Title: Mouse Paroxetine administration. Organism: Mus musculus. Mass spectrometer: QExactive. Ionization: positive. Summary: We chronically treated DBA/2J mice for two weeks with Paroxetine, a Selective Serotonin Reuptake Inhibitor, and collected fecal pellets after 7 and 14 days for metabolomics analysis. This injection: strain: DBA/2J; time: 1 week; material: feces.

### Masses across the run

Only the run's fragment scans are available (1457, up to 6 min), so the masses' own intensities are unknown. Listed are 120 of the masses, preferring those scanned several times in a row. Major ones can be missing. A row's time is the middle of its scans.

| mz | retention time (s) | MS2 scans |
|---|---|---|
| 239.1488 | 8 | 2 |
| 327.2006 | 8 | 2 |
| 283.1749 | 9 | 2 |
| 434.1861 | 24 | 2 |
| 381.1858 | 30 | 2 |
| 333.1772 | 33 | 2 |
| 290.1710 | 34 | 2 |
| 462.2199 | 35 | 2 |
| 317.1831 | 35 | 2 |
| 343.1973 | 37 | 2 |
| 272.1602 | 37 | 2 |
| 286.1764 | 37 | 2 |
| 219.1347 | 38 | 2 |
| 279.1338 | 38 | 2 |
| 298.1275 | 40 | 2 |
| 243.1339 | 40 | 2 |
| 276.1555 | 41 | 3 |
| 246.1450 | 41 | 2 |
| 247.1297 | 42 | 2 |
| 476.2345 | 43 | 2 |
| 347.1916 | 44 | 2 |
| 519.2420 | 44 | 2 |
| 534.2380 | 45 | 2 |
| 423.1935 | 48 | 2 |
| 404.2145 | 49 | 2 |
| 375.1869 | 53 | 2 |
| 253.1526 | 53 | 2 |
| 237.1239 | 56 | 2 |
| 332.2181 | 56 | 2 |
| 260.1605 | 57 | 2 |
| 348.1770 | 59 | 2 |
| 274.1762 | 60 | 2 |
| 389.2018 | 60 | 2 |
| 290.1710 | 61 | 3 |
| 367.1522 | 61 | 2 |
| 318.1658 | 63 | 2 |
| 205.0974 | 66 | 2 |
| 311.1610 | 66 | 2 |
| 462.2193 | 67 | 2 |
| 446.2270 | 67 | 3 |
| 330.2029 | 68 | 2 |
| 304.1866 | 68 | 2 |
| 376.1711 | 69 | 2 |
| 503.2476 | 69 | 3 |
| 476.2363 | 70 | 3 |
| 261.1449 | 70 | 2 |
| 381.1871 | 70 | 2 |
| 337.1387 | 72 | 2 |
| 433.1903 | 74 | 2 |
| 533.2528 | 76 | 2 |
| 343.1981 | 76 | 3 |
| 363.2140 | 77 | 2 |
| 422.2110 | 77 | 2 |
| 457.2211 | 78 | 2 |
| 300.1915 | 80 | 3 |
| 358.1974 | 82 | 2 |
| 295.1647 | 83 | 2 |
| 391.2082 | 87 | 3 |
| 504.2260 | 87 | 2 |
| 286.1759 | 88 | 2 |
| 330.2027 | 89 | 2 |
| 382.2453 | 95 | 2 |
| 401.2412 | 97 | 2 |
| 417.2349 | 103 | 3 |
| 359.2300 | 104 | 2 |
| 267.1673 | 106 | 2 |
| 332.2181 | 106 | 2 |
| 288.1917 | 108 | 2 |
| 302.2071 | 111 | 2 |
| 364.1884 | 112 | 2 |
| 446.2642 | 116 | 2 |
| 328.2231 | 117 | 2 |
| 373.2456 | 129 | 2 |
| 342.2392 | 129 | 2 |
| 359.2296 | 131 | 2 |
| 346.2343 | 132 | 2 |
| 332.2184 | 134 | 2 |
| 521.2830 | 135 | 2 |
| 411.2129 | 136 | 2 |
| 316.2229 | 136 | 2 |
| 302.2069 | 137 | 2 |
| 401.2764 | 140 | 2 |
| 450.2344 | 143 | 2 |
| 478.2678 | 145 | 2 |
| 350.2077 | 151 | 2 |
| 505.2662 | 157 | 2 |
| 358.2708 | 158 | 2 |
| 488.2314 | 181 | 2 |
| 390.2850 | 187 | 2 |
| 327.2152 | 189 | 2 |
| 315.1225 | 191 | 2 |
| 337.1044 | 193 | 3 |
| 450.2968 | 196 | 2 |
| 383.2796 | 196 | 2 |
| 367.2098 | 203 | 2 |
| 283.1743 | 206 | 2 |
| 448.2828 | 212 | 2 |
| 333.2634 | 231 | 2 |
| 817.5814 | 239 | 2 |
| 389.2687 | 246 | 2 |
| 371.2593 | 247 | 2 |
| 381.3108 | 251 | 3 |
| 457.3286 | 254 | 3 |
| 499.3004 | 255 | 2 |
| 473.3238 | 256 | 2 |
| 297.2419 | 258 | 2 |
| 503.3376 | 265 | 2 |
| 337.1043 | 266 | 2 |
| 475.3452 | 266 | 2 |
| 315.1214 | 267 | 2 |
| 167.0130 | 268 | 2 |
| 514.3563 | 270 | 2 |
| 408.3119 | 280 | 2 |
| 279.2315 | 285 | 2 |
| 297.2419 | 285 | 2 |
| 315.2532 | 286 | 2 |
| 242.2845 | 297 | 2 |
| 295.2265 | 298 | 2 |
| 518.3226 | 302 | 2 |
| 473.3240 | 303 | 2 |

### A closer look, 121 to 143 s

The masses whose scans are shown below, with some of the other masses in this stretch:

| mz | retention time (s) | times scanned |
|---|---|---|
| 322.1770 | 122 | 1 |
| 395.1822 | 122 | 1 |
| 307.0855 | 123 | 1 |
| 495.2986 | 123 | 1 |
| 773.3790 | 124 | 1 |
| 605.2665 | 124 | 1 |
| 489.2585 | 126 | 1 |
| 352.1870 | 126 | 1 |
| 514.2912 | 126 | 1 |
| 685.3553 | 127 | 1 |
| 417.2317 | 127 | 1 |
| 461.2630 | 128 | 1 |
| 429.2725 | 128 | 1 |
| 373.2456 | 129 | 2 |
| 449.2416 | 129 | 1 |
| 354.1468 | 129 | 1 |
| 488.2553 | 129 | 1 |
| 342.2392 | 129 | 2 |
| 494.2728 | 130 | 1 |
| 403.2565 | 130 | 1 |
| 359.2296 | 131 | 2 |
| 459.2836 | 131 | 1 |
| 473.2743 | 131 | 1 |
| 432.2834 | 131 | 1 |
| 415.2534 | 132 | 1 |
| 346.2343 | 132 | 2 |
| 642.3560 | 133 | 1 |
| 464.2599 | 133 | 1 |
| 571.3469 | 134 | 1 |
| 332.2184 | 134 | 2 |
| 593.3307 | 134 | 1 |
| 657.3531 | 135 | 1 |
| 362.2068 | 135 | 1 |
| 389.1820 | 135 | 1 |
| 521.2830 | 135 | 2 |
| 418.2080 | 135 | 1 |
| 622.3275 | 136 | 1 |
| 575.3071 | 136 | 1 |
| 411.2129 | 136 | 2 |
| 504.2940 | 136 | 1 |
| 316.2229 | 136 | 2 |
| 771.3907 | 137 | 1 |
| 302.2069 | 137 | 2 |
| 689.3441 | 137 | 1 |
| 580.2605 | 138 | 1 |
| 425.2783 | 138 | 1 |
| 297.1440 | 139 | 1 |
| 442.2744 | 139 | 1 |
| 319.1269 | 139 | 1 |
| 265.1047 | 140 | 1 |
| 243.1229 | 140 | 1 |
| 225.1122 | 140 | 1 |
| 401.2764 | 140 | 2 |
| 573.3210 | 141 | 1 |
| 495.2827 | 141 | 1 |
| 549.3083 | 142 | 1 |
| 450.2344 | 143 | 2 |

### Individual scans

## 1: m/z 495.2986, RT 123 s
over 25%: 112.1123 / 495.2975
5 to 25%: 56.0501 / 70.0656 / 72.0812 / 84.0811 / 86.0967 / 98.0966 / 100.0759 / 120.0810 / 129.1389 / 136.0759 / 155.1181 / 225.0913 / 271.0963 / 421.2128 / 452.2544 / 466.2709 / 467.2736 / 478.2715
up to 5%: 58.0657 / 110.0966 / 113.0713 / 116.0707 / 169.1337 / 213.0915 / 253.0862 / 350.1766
Peaks explained: 466.2709 C27H36N3O4+, 155.1181 C8H15N2O+, 112.1123 C7H14N+, 100.0759 C5H10NO+. C28H39N4O4+; most likely C28H38N4O4 as [M+H]+. No structure assigned. Estimated probability 0.94. Likely class: Macrolactams.
Ranked candidates for C28H38N4O4 [M+H]+:
- O=C1CC2NCCCNCCCCN(CCCN1)C(=O)CCc1ccc(O)c(c1)Oc1ccc2cc1 (in silico): 17%
- O=C1CC2NCCCNCCCCN(CCCN1)C(=O)C(Cc1ccc(O)cc1)c1cc2ccc1O (in silico): 3%
- something else: 80%

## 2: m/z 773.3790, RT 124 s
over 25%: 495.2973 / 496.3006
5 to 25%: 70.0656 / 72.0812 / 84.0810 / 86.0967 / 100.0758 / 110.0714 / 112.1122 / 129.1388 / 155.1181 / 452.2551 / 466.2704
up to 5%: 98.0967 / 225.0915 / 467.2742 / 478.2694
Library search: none. No confident formula. By mass alone: 112.1122 C7H14N+, 86.0967 C5H12N+, 84.0810 C5H10N+, 72.0812 C4H10N+, 70.0656 C4H8N+.

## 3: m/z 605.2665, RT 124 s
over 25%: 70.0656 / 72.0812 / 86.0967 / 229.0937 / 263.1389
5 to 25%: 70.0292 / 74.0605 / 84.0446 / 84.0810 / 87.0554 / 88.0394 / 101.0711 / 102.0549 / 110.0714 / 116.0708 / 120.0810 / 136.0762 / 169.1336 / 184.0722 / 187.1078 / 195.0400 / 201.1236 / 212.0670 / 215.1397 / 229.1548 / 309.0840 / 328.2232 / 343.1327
Peaks explained: 86.0967 C5H12N+, 70.0656 C4H8N+. C26H37N8O9+; most likely C26H36N8O9 as [M+H]+. No structure assigned. Estimated probability 0.91. Likely class: Polypeptides.
Ranked candidates for C26H36N8O9 [M+H]+:
- NC(=O)CC(N)C(=O)NC(CC(N)=O)C(=O)NC(CC(N)=O)C(=O)N1CCCC1C(=O)NC(Cc1ccccc1)C(=O)O (in silico): 22%
- something else: 78%

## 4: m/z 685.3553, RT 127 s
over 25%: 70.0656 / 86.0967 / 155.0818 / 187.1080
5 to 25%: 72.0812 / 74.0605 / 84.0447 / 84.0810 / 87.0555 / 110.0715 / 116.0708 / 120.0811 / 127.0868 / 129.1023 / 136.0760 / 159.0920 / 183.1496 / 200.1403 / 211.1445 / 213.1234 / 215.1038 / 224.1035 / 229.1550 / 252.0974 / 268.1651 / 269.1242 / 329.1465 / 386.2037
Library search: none. No confident formula. By mass alone: 116.0708 C5H10NO2+, 87.0555 C3H7N2O+, 86.0967 C5H12N+, 72.0812 C4H10N+, 70.0656 C4H8N+. Possible markers: 86.0967 (leucine or isoleucine immonium), 70.0656 (proline immonium).

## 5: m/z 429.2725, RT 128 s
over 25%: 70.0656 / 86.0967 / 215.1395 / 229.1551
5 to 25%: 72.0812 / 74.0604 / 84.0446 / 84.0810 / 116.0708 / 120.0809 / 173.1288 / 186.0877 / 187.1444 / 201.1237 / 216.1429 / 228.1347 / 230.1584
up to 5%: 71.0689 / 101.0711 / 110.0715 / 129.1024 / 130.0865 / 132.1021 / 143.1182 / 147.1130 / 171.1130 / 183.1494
Peaks explained: 229.1551 C11H21N2O3+, 86.0967 C5H12N+, 70.0656 C4H8N+. C20H37N4O6+; most likely C20H36N4O6 as [M+H]+. No structure assigned. Estimated probability 0.98.
Ranked candidates for C20H36N4O6 [M+H]+:
- CCC(C)C(NC(=O)C1CCCN1C(=O)C(NC(=O)C(N)C(C)O)C(C)C)C(=O)O (in silico): 9%
- CC(C)CC(NC(=O)C1CCCN1C(=O)C(NC(=O)C(N)C(C)O)C(C)C)C(=O)O (in silico): 3%
- something else: 88%

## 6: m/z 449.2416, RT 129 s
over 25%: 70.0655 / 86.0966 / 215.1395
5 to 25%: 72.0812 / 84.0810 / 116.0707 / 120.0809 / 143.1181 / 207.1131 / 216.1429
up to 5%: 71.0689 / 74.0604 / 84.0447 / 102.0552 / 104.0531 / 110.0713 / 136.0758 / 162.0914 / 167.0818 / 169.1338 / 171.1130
Peaks explained: 215.1395 C10H19N2O3+, 70.0655 C4H8N+. C22H33N4O6+; most likely C22H32N4O6 as [M+H]+. No structure assigned. Estimated probability 0.99. Likely class: Polypeptides.
Ranked candidates for C22H32N4O6 [M+H]+:
- CC(C)C(NC(=O)C1CCCN1C(=O)C(CO)NC(=O)C(N)Cc1ccccc1)C(=O)O (in silico): 17%
- CC(C)C(NC(=O)C1CCCN1C(=O)C(Cc1ccccc1)NC(=O)C(N)CO)C(=O)O (in silico): 3%
- something else: 80%

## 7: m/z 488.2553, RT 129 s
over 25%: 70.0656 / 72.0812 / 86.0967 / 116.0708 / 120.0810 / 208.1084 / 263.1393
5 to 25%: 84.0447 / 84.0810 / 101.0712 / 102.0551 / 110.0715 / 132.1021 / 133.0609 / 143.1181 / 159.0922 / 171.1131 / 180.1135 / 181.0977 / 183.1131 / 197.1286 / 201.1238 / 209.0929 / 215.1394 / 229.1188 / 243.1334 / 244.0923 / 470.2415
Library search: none. Ranked ion formulas (unconfirmed): C29H34N3O4+ 0.32. By mass alone: 116.0708 C5H10NO2+, 86.0967 C5H12N+, 84.0447 C4H6NO+, 72.0812 C4H10N+, 70.0656 C4H8N+. Possible markers: 86.0967 (leucine or isoleucine immonium), 84.0447 (glutamate or glutamine fragment), 70.0656 (proline immonium).

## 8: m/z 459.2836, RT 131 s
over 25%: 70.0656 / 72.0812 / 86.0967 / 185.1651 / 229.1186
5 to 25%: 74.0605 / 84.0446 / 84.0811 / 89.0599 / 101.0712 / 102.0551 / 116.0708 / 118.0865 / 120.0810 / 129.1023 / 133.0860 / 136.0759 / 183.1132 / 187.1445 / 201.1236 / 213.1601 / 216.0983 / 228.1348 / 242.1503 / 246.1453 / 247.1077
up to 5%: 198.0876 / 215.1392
Peaks explained: 86.0967 C5H12N+, 72.0812 C4H10N+, 70.0656 C4H8N+. C21H39N4O7+; most likely C21H38N4O7 as [M+H]+. No structure assigned. Estimated probability 0.94.
Ranked candidates for C21H38N4O7 [M+H]+:
- CC(C)CC(NC(=O)C(NC(=O)C(N)CCC(=O)O)C(C)C)C(=O)NC(C(=O)O)C(C)C (in silico): 16%
- something else: 84%

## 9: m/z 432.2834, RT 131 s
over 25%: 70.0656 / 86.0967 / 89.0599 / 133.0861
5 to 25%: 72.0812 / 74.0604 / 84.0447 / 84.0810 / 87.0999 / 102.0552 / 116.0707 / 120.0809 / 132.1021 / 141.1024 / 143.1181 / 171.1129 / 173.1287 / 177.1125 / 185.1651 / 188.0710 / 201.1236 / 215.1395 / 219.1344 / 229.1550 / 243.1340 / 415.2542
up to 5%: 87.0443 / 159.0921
Fragments: 133.0861 C6H13O3+, 89.0599 C4H9O2+. Composition C18H42NO10+; not identified further. Estimated probability 1.00. Likely class: Organooxygen compounds.

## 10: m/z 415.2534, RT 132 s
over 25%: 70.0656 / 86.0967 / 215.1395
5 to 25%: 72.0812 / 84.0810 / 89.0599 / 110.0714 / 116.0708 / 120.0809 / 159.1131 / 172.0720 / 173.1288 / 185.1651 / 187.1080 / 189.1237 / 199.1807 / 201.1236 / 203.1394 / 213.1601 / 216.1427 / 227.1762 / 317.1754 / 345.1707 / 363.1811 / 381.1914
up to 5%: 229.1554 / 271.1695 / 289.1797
Assigned ions: 215.1395 C10H19N2O3+, 86.0967 C5H12N+, 72.0812 C4H10N+, 70.0656 C4H8N+. C19H35N4O6+; most likely C19H34N4O6 as [M+H]+. No structure assigned. Estimated probability 0.97.

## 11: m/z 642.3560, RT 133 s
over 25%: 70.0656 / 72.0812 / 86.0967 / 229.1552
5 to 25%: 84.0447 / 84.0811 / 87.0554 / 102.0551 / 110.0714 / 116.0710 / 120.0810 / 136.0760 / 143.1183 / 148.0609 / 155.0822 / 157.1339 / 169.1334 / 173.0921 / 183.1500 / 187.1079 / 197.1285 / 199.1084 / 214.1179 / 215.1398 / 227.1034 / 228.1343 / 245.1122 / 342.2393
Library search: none. No confident formula. By mass alone: 86.0967 C5H12N+, 84.0811 C5H10N+, 84.0447 C4H6NO+, 72.0812 C4H10N+, 70.0656 C4H8N+. Possible markers: 86.0967 (leucine or isoleucine immonium), 84.0811 (lysine or pipecolate immonium), 70.0656 (proline immonium).

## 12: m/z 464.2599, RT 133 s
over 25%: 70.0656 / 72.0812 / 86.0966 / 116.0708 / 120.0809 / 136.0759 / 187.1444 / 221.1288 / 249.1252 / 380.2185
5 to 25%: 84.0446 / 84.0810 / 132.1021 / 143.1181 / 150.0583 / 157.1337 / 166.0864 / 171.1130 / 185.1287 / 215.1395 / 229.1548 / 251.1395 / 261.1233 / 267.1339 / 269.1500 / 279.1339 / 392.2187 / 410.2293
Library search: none. No confident formula. Mass differences fit 3 H2O to 410.2293. By mass alone: 116.0708 C5H10NO2+, 86.0966 C5H12N+, 84.0810 C5H10N+, 72.0812 C4H10N+, 70.0656 C4H8N+. Possible markers: 86.0966 (leucine or isoleucine immonium), 70.0656 (proline immonium).

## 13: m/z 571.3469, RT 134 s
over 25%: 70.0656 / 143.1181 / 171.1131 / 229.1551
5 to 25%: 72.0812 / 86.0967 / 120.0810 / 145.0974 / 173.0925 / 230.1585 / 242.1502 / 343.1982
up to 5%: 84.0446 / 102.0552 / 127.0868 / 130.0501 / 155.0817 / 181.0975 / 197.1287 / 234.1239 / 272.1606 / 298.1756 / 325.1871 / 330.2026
Assigned product ions: 242.1502 C11H20N3O3+, 229.1551 C11H21N2O3+, 171.1131 C8H15N2O2+, 143.1181 C7H15N2O+, 72.0812 C4H10N+, 70.0656 C4H8N+. C26H47N6O8+; most likely C26H46N6O8 as [M+H]+. No structure assigned. Estimated probability 0.77.

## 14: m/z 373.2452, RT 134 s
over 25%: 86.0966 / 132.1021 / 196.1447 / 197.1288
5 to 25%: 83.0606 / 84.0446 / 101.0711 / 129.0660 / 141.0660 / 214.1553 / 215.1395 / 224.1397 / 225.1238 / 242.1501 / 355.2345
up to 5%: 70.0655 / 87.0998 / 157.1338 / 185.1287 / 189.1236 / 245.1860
Assigned ions: 132.1021 C6H14NO2+, 86.0966 C5H12N+. Tentatively Gln-Leu-Ile, CCC(C)C(NC(=O)C(CC(C)C)NC(=O)C(N)CCC(N)=O)C(=O)O or a related isomer (C17H32N4O5, [M+H]+). Estimated probability 0.51. Likely class: Carboxylic acids and derivatives.

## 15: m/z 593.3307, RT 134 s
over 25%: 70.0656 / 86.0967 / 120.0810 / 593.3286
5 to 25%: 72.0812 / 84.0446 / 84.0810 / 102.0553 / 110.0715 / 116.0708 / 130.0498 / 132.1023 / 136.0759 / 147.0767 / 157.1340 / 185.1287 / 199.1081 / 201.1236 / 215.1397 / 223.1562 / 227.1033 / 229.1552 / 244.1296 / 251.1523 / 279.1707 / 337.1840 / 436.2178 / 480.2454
Elutes with scan 13, and together they fit one molecule, C26H46N6O8, as [M+H]+ there and [M+Na]+ here. That would make the ion C26H46N6NaO8+.

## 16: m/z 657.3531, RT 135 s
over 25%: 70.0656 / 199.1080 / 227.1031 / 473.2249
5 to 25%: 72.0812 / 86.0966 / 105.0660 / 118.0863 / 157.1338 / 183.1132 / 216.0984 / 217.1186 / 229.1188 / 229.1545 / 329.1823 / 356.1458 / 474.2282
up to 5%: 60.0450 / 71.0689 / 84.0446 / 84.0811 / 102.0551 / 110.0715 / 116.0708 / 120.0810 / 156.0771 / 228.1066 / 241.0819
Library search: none. No confident formula. By mass alone: 118.0863 C5H12NO2+, 105.0660 C3H9N2O2+, 86.0966 C5H12N+, 72.0812 C4H10N+, 70.0656 C4H8N+. Possible markers: 86.0966 (leucine or isoleucine immonium), 70.0656 (proline immonium).

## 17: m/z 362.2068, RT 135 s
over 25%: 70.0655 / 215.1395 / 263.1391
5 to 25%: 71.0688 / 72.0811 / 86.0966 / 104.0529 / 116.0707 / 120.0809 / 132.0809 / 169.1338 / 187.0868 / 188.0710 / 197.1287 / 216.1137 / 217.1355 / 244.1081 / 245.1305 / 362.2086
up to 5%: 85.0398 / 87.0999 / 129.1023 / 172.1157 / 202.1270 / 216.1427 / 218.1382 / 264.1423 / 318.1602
Fragment formulas: 215.1395 C10H19N2O3+, 70.0655 C4H8N+. C19H28N3O4+; most likely C19H27N3O4 as [M+H]+. No structure assigned. Estimated probability 0.80.
Ranked candidates for C19H27N3O4 [M+H]+:
- Pro-Phe-Val, CC(C)C(NC(=O)C(Cc1ccccc1)NC(=O)C1CCCN1)C(=O)O: 9%
- Phe-Pro-Val, CC(C)C(NC(=O)C1CCCN1C(=O)C(N)Cc1ccccc1)C(=O)O: 3%
- something else: 88%

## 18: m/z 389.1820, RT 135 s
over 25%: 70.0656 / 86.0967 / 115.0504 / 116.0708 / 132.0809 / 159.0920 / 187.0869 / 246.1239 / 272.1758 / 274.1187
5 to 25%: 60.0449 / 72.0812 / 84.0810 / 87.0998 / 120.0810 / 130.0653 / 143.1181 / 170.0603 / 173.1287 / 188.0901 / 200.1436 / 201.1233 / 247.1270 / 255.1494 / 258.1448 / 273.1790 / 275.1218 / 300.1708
Fragments: 116.0708 C5H10NO2+, 86.0967 C5H12N+. Likely NC(CO)C(=O)NC(Cc1c[nH]c2ccccc12)C(=O)N1CCCC1C(=O)O or a close isomer (C19H24N4O5, [M+H]+). Estimated probability 0.74. Likely class: Carboxylic acids and derivatives.

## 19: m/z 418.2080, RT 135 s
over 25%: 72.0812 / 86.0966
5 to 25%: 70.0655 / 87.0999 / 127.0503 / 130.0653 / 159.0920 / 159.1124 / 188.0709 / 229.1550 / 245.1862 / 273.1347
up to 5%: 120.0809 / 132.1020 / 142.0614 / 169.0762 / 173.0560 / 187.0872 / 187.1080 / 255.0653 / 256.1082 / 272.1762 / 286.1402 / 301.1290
Peaks explained: 273.1347 C14H17N4O2+, 229.1550 C11H21N2O3+, 159.0920 C10H11N2+, 86.0966 C5H12N+, 72.0812 C4H10N+, 70.0655 C4H8N+. Likely CC(C)C(NC(=O)C(Cc1c[nH]c2ccccc12)NC(=O)C(N)CC(N)=O)C(=O)O or a close isomer (C20H27N5O5, [M+H]+). Estimated probability 0.73.

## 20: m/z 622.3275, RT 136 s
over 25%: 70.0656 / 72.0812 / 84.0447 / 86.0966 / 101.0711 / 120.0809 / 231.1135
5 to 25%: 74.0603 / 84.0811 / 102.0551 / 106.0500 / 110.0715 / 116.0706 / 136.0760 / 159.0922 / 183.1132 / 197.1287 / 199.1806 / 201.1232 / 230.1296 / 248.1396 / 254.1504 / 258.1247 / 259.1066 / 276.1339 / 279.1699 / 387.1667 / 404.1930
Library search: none. No confident formula. By mass alone: 101.0711 C4H9N2O+, 86.0966 C5H12N+, 84.0447 C4H6NO+, 72.0812 C4H10N+, 70.0656 C4H8N+. Possible markers: 86.0966 (leucine or isoleucine immonium), 84.0447 (glutamate or glutamine fragment), 70.0656 (proline immonium).

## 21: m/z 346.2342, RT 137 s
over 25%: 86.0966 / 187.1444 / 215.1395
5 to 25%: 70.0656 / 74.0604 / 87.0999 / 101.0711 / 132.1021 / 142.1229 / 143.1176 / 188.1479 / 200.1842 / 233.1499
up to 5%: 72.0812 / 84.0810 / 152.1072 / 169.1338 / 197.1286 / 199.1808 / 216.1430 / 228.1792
Assigned ions: 187.1444 C9H19N2O2+, 86.0966 C5H12N+. C16H32N3O5+; most likely C16H31N3O5 as [M+H]+. No structure assigned. Estimated probability 0.98. Likely class: Polypeptides.
Ranked candidates for C16H31N3O5 [M+H]+:
- Thr-Ile-Ile, CCC(C)C(NC(=O)C(NC(=O)C(N)C(C)O)C(C)CC)C(=O)O: 13%
- Thr-Ile-Leu, CCC(C)C(NC(=O)C(N)C(C)O)C(=O)NC(CC(C)C)C(=O)O: 7%
- Thr-Leu-Ile, CCC(C)C(NC(=O)C(CC(C)C)NC(=O)C(N)C(C)O)C(=O)O: 5%
- something else: 75%

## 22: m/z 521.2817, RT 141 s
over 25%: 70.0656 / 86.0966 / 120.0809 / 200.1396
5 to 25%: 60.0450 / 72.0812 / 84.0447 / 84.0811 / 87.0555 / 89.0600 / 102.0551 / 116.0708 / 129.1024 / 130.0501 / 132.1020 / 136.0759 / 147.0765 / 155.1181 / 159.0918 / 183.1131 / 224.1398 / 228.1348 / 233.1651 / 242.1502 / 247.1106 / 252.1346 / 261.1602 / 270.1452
Ion formula probably C22H41N4O10+. The call may need more than this one scan. Estimated probability 0.60.

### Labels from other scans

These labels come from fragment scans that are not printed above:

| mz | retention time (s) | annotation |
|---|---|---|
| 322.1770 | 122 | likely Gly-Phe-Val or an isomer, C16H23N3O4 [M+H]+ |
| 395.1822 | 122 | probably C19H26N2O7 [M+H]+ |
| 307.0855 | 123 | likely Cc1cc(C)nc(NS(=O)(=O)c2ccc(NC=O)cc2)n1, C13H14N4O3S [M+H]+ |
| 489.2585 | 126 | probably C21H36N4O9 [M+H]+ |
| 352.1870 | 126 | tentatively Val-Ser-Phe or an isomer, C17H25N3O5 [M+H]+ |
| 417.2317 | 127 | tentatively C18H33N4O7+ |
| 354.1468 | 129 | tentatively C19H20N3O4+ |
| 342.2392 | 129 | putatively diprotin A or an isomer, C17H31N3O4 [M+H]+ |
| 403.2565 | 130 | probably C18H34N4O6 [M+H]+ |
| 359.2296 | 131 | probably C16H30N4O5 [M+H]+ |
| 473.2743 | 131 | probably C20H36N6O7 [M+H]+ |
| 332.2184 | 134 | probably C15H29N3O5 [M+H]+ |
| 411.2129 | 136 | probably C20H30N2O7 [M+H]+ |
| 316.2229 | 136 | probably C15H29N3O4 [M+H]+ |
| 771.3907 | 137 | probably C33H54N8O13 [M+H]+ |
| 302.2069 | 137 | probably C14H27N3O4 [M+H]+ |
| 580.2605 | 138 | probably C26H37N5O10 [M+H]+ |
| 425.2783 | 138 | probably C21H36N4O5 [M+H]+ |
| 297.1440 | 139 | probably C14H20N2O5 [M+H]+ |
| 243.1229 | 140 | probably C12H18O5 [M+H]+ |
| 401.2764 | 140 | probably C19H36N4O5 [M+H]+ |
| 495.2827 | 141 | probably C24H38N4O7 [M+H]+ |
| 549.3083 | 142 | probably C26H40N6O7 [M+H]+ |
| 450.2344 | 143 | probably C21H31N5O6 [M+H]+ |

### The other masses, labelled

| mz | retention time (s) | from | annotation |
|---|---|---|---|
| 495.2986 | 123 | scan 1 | probably C28H38N4O4 [M+H]+ |
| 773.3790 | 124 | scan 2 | no label |
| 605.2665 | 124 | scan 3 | probably C26H36N8O9 [M+H]+ |
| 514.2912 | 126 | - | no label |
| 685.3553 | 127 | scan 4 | no label |
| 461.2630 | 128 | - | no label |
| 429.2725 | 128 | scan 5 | probably C20H36N4O6 [M+H]+ |
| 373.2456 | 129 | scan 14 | tentatively Gln-Leu-Ile or an isomer, C17H32N4O5 [M+H]+ |
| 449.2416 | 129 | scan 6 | probably C22H32N4O6 [M+H]+ |
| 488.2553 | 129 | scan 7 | no label |
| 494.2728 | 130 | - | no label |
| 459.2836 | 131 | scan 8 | probably C21H38N4O7 [M+H]+ |
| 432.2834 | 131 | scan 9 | C18H42NO10+ |
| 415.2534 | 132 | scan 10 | probably C19H34N4O6 [M+H]+ |
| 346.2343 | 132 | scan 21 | probably C16H31N3O5 [M+H]+ |
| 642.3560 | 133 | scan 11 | no label |
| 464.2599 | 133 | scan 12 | no label |
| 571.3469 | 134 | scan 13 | probably C26H46N6O8 [M+H]+ |
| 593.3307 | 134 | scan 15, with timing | probably [M+Na]+ of the molecule that gives 571.3469 (C26H46N6O8) |
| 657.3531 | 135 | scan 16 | no label |
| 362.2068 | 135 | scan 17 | probably C19H27N3O4 [M+H]+ |
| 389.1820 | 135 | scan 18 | likely NC(CO)C(=O)NC(Cc1c[nH]c2ccccc12)C(=O)N1CCCC1C(=O)O or an isomer, C19H24N4O5 [M+H]+ |
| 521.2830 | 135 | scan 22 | tentatively C22H41N4O10+ |
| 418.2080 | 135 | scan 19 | likely CC(C)C(NC(=O)C(Cc1c[nH]c2ccccc12)NC(=O)C(N)CC(N)=O)C(=O)O or an isomer, C20H27N5O5 [M+H]+ |
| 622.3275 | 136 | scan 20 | no label |
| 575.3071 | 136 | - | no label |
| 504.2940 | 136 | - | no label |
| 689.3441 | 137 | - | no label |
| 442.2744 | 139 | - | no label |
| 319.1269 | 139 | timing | probably [M+Na]+ of the molecule that gives 297.1440 (C14H20N2O5) |
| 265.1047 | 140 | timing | probably [M+Na]+ of the molecule that gives 243.1229 (C12H18O5) |
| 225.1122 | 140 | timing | probably [M+H-H2O]+ of the molecule that gives 243.1229 (C12H18O5) |
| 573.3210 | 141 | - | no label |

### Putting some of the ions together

- At 134 s, 2 masses probably come from one molecule, C26H46N6O8: 571.3469 [M+H]+ and 593.3307 [M+Na]+.
- At 139 s, 2 masses probably come from one molecule, C14H20N2O5: 297.1440 [M+H]+ and 319.1269 [M+Na]+.
- At 140 s, 3 masses probably come from one molecule, C12H18O5: 243.1229 [M+H]+, 265.1047 [M+Na]+ and 225.1122 [M+H-H2O]+.